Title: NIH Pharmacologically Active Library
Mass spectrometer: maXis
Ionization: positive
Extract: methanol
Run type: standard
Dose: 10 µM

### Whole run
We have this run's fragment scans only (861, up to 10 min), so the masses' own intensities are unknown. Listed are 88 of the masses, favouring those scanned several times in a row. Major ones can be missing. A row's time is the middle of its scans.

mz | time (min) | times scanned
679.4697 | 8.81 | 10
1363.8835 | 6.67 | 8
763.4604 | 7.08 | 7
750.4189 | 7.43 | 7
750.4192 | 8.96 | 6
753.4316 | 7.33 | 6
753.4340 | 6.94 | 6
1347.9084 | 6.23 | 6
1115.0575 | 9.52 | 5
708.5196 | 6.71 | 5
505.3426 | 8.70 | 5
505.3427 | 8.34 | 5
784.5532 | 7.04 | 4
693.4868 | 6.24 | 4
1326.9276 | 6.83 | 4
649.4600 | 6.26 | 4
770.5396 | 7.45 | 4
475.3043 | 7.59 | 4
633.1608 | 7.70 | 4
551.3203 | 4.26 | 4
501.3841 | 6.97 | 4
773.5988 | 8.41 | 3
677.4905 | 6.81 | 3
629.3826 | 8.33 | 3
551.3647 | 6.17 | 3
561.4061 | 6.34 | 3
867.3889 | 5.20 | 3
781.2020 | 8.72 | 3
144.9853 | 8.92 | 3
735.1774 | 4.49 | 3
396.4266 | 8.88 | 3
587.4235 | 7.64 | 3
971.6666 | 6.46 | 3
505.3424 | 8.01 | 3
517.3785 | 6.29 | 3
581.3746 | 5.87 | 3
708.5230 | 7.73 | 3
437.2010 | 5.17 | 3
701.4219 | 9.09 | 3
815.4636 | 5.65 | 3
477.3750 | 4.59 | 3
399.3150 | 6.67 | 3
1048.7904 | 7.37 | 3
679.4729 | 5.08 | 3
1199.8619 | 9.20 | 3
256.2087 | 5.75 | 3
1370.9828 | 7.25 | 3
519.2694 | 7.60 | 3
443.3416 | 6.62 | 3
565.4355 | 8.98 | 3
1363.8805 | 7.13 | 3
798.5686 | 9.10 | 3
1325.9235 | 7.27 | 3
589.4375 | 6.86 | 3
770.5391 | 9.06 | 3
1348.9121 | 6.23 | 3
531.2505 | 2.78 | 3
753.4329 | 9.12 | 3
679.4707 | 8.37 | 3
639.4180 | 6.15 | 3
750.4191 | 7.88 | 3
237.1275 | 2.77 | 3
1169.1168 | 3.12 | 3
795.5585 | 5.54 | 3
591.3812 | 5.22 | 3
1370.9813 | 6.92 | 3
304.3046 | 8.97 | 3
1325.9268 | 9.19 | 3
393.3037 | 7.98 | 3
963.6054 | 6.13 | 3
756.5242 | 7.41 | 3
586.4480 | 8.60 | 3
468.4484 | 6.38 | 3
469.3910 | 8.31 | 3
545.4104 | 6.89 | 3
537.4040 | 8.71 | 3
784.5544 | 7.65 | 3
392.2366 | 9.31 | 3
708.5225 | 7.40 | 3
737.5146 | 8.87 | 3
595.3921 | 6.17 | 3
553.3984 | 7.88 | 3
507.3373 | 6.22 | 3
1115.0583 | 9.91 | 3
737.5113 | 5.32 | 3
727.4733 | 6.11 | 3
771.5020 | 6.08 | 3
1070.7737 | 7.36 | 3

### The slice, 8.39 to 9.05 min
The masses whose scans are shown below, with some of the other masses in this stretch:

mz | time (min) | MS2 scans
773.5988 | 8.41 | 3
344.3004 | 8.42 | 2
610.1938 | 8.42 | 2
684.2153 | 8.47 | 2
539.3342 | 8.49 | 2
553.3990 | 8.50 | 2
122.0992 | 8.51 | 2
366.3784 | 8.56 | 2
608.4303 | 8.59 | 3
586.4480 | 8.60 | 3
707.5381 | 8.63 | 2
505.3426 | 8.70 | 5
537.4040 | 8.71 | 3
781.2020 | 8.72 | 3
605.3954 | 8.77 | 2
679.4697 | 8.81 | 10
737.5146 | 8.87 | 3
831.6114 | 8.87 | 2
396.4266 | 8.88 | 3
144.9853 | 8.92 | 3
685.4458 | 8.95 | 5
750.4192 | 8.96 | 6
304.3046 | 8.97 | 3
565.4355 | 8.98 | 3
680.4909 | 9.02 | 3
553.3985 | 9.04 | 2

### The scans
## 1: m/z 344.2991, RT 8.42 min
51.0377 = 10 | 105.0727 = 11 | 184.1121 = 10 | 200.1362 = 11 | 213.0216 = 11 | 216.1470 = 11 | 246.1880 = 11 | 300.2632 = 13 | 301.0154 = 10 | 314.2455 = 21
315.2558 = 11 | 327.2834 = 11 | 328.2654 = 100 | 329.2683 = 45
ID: Tentative composition C23H38NO+. A better scan would help confirm this. (p = 0.73).
Peaks:
184.1121: C13H14N+
314.2455: C21H32NO+ (loss of C2H6)
328.2654: C22H34NO+ (loss of CH4)

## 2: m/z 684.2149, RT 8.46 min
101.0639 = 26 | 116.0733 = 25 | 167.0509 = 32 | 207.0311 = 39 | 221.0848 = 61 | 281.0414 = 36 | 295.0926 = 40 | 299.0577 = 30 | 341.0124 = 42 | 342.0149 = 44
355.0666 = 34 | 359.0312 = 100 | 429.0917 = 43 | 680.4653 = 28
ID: Tentative composition C30H38NO17+. (p = 0.56).
Peaks:
281.0414: C16H9O5+
295.0926: C18H15O4+
341.0124: C13H9O11+

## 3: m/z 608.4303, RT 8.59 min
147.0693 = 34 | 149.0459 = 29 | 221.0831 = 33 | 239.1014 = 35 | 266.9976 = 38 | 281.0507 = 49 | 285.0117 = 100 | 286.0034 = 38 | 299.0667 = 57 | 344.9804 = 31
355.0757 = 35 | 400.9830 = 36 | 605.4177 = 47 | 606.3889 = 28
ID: Reads as siloxane background ion. A better scan would help confirm this. (p = 0.81)

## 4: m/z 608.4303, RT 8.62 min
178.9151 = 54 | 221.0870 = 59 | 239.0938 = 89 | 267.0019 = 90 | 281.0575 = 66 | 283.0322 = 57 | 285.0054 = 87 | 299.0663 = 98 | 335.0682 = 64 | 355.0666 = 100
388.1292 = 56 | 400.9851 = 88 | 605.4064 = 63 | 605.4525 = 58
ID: Reads as siloxane background ion. A better scan would help confirm this. (p = 0.83)

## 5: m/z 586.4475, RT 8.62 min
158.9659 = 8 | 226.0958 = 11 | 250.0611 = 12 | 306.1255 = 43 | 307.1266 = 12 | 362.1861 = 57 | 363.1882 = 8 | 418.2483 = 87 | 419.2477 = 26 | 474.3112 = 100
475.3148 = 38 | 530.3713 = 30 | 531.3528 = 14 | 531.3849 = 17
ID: Likely formula C36H60NO3P ([M+H]+, ion C36H61NO3P+). (p = 0.79). Class: Benzene and substituted derivatives.
Peaks:
250.0611: C12H13NO3P+
362.1861: C20H29NO3P+
418.2483: C24H37NO3P+
474.3112: C28H45NO3P+
530.3713: C32H53NO3P+ (loss of C4H8)
Candidates for C36H60NO3P [M+H]+, with the chance of each:
CCCCN(CCCC)P(=O)(Oc1ccc(C(C)(C)C)cc1C(C)(C)C)Oc1ccc(C(C)(C)C)cc1C(C)(C)C (in silico) 11%
CC(C)(C)c1cc(C(C)(C)C)c(OP(N)(=O)Oc2c(C(C)(C)C)cc(C(C)(C)C)cc2C(C)(C)C)c(C(C)(C)C)c1 (in silico) 3%
not listed 86%

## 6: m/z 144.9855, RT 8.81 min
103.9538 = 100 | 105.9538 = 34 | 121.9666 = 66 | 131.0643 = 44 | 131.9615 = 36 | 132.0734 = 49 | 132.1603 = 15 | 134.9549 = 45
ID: Reads as inorganic or metal-containing ion. A better scan would help confirm this. (p = 0.59)

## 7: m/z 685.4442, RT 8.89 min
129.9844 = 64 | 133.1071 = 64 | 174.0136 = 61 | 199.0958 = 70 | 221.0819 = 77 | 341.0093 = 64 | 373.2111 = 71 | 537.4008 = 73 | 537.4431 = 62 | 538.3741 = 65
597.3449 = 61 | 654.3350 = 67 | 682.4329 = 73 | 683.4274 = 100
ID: Tentative composition C42H63NaO4P+. Another ion of the same compound would help confirm this.

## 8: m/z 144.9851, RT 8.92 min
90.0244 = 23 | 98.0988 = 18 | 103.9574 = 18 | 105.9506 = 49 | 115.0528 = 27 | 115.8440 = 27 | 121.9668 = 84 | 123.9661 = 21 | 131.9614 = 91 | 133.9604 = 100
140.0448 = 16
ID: Reads as inorganic or metal-containing ion. (p = 0.80)

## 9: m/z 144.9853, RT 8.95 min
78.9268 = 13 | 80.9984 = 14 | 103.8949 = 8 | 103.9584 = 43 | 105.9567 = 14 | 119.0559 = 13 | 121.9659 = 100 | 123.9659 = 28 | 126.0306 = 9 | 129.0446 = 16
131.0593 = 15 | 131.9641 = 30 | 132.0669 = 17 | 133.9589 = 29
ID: Reads as inorganic or metal-containing ion. (p = 0.80)

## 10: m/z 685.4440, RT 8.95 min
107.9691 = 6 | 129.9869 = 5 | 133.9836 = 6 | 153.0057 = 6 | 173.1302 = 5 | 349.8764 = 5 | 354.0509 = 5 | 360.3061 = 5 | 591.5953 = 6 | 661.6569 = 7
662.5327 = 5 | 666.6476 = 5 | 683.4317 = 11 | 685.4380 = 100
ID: Tentative composition C42H63NaO4P+. Another ion of the same compound would help confirm this.

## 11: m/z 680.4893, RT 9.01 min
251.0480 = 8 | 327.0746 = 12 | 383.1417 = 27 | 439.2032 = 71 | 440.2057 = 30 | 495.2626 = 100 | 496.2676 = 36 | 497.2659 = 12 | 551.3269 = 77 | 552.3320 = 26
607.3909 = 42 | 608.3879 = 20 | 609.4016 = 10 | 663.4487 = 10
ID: [M+NH4]+ of C42H63O4P, probably Tris(2,4-di-tert-butylphenyl)phosphate, CC(C)(C)c1ccc(OP(=O)(Oc2ccc(C(C)(C)C)cc2C(C)(C)C)Oc2ccc(C(C)(C)C)cc2C(C)(C)C)c(C(C)(C)C)c1. (p = 0.82). Class: Organic phosphoric acids and derivatives.
Peaks:
327.0746: C18H16O4P+
383.1417: C22H24O4P+
439.2032: C26H32O4P+
495.2626: C30H40O4P+
551.3269: C34H48O4P+
607.3909: C38H56O4P+ (loss of C4H11N)
608.3879: C37H55NO4P+ (loss of C5H12)
609.4016: C38H58O4P+ (loss of C4H9N)
663.4487: C42H64O4P+ (loss of NH3)
Candidates for C42H63O4P [M+NH4]+, with the chance of each:
Tris(2,4-di-tert-butylphenyl)phosphate, CC(C)(C)c1ccc(OP(=O)(Oc2ccc(C(C)(C)C)cc2C(C)(C)C)Oc2ccc(C(C)(C)C)cc2C(C)(C)C)c(C(C)(C)C)c1 82%
not listed 18%

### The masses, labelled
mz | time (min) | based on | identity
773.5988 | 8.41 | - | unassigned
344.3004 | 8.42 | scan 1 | tentatively C23H38NO+
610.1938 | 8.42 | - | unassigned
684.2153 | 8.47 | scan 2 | tentatively C30H38NO17+
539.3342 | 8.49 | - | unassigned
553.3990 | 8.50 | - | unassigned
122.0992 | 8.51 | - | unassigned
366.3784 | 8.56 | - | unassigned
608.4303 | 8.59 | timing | probably [M+Na]+ of the molecule that gives 586.4480 (C36H60NO3P)
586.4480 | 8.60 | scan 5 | probably C36H60NO3P [M+H]+
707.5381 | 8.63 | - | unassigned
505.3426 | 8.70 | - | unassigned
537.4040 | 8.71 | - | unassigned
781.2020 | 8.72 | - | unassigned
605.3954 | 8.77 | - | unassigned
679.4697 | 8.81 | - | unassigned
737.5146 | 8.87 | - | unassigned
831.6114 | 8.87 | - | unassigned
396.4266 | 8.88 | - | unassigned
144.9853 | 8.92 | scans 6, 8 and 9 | probably an inorganic or metal-containing ion
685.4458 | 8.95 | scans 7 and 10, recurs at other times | tentatively C42H63NaO4P+ (perhaps background, or a peak's tail)
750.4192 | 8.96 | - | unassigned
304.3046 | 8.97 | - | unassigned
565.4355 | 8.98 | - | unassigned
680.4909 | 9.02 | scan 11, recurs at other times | likely Tris(2,4-di-tert-butylphenyl)phosphate, C42H63O4P [M+NH4]+, usually a lab contaminant (perhaps background, or a peak's tail)
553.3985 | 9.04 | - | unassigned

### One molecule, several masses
- At 8.60 min, 2 masses probably come from one molecule, C36H60NO3P: 586.4480 [M+H]+ and 608.4303 [M+Na]+.